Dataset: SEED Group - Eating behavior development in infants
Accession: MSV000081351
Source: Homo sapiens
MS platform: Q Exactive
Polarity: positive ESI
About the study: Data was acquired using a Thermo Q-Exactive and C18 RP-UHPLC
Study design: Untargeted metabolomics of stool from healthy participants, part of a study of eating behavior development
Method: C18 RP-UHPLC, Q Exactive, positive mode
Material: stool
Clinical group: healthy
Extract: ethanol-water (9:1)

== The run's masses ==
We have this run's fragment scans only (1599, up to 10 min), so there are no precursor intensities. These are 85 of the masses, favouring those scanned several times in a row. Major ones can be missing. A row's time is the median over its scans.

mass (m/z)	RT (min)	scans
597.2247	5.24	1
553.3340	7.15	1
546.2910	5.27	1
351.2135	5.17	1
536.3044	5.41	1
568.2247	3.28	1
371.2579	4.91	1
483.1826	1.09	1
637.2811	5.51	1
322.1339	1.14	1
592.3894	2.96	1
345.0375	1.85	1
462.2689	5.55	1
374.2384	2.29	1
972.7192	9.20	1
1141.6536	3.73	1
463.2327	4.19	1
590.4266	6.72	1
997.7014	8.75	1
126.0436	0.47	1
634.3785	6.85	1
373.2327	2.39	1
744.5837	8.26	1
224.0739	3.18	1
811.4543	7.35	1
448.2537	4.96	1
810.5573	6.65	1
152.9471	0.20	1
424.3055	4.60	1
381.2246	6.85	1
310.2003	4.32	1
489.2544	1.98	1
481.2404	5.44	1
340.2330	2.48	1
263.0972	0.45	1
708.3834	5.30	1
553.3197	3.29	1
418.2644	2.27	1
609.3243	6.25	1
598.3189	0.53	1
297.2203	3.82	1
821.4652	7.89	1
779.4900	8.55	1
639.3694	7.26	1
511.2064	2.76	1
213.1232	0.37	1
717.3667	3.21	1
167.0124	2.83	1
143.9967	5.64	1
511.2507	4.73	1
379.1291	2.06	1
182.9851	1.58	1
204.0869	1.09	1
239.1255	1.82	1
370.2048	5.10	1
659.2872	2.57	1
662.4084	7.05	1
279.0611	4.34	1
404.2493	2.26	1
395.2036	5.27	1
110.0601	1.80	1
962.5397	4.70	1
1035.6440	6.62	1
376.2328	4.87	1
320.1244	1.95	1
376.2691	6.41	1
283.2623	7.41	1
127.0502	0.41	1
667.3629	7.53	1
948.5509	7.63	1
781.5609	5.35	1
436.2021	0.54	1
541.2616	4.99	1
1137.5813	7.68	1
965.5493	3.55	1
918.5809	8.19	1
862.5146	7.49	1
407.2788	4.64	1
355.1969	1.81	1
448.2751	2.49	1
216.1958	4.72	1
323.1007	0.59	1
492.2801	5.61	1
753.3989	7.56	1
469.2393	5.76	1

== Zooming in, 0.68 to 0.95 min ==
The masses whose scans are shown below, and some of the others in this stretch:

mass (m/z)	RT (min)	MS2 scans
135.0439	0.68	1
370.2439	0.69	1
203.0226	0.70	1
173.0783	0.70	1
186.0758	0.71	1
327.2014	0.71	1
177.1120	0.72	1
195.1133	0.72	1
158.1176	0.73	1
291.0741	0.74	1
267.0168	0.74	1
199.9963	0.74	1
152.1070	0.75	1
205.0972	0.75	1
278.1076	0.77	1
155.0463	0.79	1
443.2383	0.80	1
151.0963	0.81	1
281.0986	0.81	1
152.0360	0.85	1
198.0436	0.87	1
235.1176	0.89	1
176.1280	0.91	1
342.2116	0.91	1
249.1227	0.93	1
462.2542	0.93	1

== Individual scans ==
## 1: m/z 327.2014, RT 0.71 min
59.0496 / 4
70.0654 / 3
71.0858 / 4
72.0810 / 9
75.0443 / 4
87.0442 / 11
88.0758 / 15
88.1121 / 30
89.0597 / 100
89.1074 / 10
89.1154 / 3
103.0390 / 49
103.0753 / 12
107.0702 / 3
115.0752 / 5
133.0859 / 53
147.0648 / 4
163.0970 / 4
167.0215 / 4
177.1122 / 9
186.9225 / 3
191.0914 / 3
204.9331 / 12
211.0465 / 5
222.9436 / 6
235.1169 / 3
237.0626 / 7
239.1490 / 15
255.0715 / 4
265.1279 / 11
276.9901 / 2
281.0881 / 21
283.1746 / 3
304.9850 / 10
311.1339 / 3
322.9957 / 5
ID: Likely heptaethylene glycol, OCCOCCOCCOCCOCCOCCOCCO (C14H30O8, [M+H]+). Estimated probability 0.89. Likely class: Organooxygen compounds.
Ranked candidates for C14H30O8 [M+H]+: heptaethylene glycol, OCCOCCOCCOCCOCCOCCOCCO (89%) | something else (11%)
Peak assignments: 265.1279 = C11H21O7+ | 239.1490 = C10H23O6+ (piece *OCCOCCOCCOCCOCCO) | 177.1122 = C8H17O4+ (piece *CCOCCOCCOCCO) | 163.0970 = C7H15O4+ (piece *COCCOCCOCCO) | 115.0752 = C6H11O2+ | 103.0753 = C5H11O2+ | 103.0390 = C4H7O3+ | 89.0597 = C4H9O2+ (piece *CCOCCO) | 87.0442 = C4H7O2+ | 75.0443 = C3H7O2+ | 59.0496 = C3H7O+

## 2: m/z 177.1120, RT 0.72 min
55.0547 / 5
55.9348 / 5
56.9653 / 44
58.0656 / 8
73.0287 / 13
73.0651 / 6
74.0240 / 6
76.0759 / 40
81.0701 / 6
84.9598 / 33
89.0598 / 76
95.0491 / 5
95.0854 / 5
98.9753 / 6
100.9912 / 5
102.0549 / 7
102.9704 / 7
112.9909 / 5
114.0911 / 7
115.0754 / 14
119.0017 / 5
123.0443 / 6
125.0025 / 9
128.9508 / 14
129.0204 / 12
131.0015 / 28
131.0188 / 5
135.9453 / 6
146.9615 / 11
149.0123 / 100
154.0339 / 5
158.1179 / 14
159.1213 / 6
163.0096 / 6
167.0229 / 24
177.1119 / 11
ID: Best ion formula, uncertain: C8H17O4+. This scan alone may not settle the call. Much of the strong signal is not assigned to this ion.

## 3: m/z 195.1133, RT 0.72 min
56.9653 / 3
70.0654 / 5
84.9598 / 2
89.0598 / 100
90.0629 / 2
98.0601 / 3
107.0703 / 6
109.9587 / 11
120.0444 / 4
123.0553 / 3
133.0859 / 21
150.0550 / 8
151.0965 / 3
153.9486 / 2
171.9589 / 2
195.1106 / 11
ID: Best ion formula, uncertain: C10H15N2O2+. Estimated probability 0.88.
Ranked candidates for C10H14N2O2 [M+H]+: O=C1C2CCCN2C(=O)C2CCCN12 (17%) | something else (83%)
Peak assignments: 195.1106 = C10H15N2O2+ (precursor) | 150.0550 = C8H8NO2+ | 70.0654 = C4H8N+

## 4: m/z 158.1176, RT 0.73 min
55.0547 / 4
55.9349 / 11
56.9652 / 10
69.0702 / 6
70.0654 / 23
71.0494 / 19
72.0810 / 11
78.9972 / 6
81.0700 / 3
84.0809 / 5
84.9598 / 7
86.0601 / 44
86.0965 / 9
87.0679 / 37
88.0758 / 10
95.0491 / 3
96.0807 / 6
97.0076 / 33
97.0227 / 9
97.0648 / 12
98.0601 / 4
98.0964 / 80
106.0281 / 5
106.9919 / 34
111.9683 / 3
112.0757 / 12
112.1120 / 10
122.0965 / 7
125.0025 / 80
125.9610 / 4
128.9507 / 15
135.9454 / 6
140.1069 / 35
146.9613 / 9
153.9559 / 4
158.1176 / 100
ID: Likely formula C8H15NO2 ([M+H]+, ion C8H16NO2+). Estimated probability 0.75.
Peak assignments: 158.1176 = C8H16NO2+ (precursor) | 140.1069 = C8H14NO+ | 122.0965 = C8H12N+ | 112.1120 = C7H14N+ | 112.0757 = C6H10NO+ | 98.0964 = C6H12N+ | 98.0601 = C5H8NO+ | 97.0648 = C6H9O+ | 96.0807 = C6H10N+ | 95.0491 = C6H7O+ | 88.0758 = C4H10NO+ | 86.0965 = C5H12N+ | 86.0601 = C4H8NO+ | 84.0809 = C5H10N+ | 81.0700 = C6H9+ | 72.0810 = C4H10N+ | 71.0494 = C4H7O+ | 70.0654 = C4H8N+ | 69.0702 = C5H9+ | 55.0547 = C4H7+

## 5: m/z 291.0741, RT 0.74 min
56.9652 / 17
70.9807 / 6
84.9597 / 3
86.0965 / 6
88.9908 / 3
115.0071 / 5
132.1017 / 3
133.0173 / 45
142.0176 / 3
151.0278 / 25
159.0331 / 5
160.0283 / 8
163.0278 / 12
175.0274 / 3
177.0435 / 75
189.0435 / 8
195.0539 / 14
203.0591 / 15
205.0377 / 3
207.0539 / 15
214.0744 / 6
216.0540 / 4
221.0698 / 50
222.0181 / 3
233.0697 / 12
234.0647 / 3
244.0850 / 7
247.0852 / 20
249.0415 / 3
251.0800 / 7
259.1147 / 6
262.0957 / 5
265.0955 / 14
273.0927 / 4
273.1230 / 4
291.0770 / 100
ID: Probably not a sample metabolite as such: calcium adduct ion, CaC8H20O7Na+. Estimated probability 0.58.

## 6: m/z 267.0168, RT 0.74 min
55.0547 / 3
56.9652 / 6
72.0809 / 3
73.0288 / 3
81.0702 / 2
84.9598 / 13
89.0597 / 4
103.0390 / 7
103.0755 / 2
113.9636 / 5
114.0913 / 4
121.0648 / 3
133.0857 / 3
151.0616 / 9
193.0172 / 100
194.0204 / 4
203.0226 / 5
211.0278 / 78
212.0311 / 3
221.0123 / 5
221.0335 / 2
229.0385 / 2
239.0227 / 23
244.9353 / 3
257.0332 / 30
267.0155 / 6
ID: Reads as metal adduct ion. Estimated probability 0.89.

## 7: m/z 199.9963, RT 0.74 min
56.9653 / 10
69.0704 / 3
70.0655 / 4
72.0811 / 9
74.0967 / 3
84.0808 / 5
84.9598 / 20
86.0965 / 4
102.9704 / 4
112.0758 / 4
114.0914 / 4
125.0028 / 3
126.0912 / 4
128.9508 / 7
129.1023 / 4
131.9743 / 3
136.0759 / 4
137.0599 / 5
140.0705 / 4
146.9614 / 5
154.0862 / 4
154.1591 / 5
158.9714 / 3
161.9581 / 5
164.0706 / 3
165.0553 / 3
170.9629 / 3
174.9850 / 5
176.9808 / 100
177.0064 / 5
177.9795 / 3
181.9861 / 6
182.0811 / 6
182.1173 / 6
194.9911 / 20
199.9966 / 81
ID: Reads as inorganic or metal-containing ion. Estimated probability 0.80.

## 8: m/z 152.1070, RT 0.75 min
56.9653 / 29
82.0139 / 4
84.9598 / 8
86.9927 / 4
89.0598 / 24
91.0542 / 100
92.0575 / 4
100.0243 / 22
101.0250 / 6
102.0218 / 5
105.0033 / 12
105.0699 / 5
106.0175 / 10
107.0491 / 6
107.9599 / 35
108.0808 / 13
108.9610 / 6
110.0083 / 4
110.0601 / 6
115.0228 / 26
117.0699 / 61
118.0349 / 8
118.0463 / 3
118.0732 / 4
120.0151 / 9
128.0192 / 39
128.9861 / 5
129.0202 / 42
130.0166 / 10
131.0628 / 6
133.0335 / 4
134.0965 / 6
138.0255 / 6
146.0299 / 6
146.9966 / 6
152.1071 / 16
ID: Likely formula C9H13NO ([M+H]+, ion C9H14NO+). Much of the strong signal is not assigned to this ion.

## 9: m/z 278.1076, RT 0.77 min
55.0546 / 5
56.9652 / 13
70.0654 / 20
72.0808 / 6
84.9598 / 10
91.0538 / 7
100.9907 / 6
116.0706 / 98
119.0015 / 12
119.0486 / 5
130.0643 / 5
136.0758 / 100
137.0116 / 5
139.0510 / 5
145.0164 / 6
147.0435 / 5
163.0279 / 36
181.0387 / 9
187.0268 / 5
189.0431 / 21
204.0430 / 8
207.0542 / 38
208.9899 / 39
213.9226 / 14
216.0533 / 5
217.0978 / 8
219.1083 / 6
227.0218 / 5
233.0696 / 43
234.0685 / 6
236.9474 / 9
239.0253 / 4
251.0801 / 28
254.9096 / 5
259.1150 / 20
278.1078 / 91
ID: Fragments with one fitting formula: 116.0706 C5H10NO2+, 72.0808 C4H10N+, 70.0654 C4H8N+, 55.0546 C4H7+. Commonly read as 70.0654 (proline immonium), though other structures fit. No formula scored well. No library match.

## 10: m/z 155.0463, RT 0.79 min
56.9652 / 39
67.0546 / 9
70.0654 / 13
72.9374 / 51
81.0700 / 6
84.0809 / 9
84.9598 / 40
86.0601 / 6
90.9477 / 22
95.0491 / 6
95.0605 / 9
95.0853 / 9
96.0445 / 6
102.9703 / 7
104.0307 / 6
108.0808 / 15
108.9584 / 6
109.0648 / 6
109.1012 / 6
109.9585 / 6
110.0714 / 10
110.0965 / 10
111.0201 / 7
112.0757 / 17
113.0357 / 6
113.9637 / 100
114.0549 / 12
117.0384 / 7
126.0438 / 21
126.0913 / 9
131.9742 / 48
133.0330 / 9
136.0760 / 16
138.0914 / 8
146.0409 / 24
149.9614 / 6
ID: Fragments with one fitting formula: 96.0445 C5H6NO+, 95.0605 C5H7N2+, 67.0546 C5H7+. No formula scored well. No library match.

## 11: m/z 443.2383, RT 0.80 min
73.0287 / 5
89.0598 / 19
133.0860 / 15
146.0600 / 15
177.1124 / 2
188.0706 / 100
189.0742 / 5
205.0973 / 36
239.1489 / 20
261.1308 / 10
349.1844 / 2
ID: Fragments with one fitting formula: 89.0598 C4H9O2+. Commonly read as 89.0598 (polyethylene glycol unit), though other structures fit. No formula scored well. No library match.

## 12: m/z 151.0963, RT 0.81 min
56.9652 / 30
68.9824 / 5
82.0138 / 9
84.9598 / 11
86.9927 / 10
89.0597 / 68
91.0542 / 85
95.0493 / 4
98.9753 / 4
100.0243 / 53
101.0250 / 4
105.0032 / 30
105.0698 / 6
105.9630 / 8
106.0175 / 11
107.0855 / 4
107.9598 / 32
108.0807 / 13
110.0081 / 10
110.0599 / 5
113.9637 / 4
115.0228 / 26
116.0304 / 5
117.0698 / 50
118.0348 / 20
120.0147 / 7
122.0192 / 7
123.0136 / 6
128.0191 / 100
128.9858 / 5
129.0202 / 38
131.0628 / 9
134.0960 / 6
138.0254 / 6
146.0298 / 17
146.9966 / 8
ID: Best ion formula, uncertain: C6H15O4+. Much of the strong signal is not assigned to this ion.

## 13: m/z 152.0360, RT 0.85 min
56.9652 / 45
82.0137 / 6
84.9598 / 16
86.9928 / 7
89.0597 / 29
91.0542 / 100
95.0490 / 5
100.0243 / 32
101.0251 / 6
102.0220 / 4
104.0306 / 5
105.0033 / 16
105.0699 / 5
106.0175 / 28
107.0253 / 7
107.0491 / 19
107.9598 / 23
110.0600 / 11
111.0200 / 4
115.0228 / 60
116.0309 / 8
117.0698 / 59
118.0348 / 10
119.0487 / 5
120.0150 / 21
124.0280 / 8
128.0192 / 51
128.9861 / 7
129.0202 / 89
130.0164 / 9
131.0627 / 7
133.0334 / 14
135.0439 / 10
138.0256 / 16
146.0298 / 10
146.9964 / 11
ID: Fragments with one fitting formula: 89.0597 C4H9O2+. Commonly read as 89.0597 (polyethylene glycol unit), though other structures fit. No formula scored well. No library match.

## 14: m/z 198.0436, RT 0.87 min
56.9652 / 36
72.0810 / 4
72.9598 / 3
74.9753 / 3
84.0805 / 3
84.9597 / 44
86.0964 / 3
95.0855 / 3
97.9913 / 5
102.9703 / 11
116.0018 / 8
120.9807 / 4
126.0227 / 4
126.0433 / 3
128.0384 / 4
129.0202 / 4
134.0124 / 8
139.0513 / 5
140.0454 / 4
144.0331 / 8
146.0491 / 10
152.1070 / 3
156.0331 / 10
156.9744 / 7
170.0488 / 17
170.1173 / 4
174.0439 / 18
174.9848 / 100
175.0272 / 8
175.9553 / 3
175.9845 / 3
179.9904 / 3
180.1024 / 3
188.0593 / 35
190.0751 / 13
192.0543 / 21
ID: Probably not a sample metabolite as such: calcium adduct ion, CaC7H12NO3+. Estimated probability 0.57.

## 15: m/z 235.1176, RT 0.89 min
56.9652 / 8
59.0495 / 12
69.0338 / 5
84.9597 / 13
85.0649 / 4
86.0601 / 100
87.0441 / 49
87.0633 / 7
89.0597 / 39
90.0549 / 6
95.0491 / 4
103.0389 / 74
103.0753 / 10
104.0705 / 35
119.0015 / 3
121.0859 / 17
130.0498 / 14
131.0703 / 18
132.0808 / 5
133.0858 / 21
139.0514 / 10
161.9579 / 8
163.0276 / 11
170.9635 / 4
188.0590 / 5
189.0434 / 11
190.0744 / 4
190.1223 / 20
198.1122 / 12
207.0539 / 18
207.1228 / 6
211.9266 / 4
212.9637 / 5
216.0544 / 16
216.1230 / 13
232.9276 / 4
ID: Best ion formula, uncertain: C10H19O6+.

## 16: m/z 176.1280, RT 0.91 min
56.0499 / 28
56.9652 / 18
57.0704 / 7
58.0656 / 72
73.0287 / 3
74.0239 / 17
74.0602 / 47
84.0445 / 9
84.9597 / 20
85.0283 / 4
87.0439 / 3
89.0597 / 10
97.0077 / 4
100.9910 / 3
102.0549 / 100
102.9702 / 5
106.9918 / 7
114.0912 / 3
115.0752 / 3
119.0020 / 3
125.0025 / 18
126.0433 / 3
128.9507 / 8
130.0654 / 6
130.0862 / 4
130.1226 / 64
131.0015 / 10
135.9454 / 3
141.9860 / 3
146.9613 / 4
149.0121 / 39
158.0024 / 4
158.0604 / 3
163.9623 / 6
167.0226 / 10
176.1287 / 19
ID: Tentatively 2-amino-4-butoxybutanoic acid, CCCCOCCC(N)C(=O)O (C8H17NO3, [M+H]+). Estimated probability 0.52. Likely class: Carboxylic acids and derivatives.
Ranked candidates for C8H17NO3 [M+H]+: 2-amino-4-butoxybutanoic acid, CCCCOCCC(N)C(=O)O (52%) | something else (48%)
Peak assignments: 176.1287 = C8H18NO3+ (precursor) | 130.1226 = C7H16NO+ | 102.0549 = C4H8NO2+ | 89.0597 = C4H9O2+ | 84.0445 = C4H6NO+ | 74.0602 = C3H8NO+ | 74.0239 = C2H4NO2+ | 58.0656 = C3H8N+ | 57.0704 = C4H9+ | 56.0499 = C3H6N+

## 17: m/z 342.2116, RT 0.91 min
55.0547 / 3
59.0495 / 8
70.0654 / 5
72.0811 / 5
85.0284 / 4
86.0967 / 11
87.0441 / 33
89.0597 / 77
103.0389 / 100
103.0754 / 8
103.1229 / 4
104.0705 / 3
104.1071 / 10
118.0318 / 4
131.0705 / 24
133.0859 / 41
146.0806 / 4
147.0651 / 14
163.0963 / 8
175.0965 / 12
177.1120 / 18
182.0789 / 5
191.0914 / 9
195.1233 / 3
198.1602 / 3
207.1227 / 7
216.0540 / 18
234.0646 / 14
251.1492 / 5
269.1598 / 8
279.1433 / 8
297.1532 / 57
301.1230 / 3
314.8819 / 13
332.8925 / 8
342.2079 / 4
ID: [M+NH4]+ of C14H28O8; a weak lead is CCOC(=O)COCCOCCOCCOCCOCCO or something close to it. Estimated probability 0.51.
Ranked candidates for C14H28O8 [M+NH4]+: CCOC(=O)COCCOCCOCCOCCOCCO (42%) | something else (58%)
Peak assignments: 297.1532 = C12H25O8+ | 279.1433 = C12H23O7+ | 269.1598 = C11H25O7+ | 251.1492 = C11H23O6+ | 207.1227 = C9H19O5+ | 177.1120 = C8H17O4+ | 175.0965 = C8H15O4+ | 163.0963 = C7H15O4+ | 147.0651 = C6H11O4+ | 131.0705 = C6H11O3+ | 103.0754 = C5H11O2+ | 103.0389 = C4H7O3+ | 89.0597 = C4H9O2+ | 87.0441 = C4H7O2+ | 85.0284 = C4H5O2+ | 59.0495 = C3H7O+

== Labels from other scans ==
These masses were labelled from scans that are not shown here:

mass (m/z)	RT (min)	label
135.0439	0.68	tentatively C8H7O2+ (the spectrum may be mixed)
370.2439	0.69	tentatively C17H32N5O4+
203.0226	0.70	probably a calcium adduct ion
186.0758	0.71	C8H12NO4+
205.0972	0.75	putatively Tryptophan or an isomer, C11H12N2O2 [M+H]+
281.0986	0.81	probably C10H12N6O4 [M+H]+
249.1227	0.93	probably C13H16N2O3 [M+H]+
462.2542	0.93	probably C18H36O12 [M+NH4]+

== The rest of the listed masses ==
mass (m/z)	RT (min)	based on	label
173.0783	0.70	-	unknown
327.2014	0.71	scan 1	likely heptaethylene glycol, C14H30O8 [M+H]+, usually a lab contaminant
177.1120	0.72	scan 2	tentatively C8H17O4+ (the spectrum may be mixed)
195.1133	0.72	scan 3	tentatively C10H15N2O2+
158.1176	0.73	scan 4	probably C8H15NO2 [M+H]+
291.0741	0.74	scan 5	probably a calcium adduct ion
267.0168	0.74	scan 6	probably a metal adduct ion
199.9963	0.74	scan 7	probably an inorganic or metal-containing ion
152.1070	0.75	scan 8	probably C9H13NO [M+H]+ (the spectrum may be mixed)
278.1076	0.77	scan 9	unknown
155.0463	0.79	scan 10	unknown
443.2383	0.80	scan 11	unknown
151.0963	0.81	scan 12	tentatively C6H15O4+ (the spectrum may be mixed)
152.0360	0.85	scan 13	unknown
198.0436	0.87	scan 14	probably a calcium adduct ion
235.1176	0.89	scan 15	tentatively C10H19O6+
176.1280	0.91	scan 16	tentatively 2-amino-4-butoxybutanoic acid, C8H17NO3 [M+H]+
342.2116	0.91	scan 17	tentatively CCOC(=O)COCCOCCOCCOCCOCCO or an isomer, C14H28O8 [M+NH4]+, usually a lab contaminant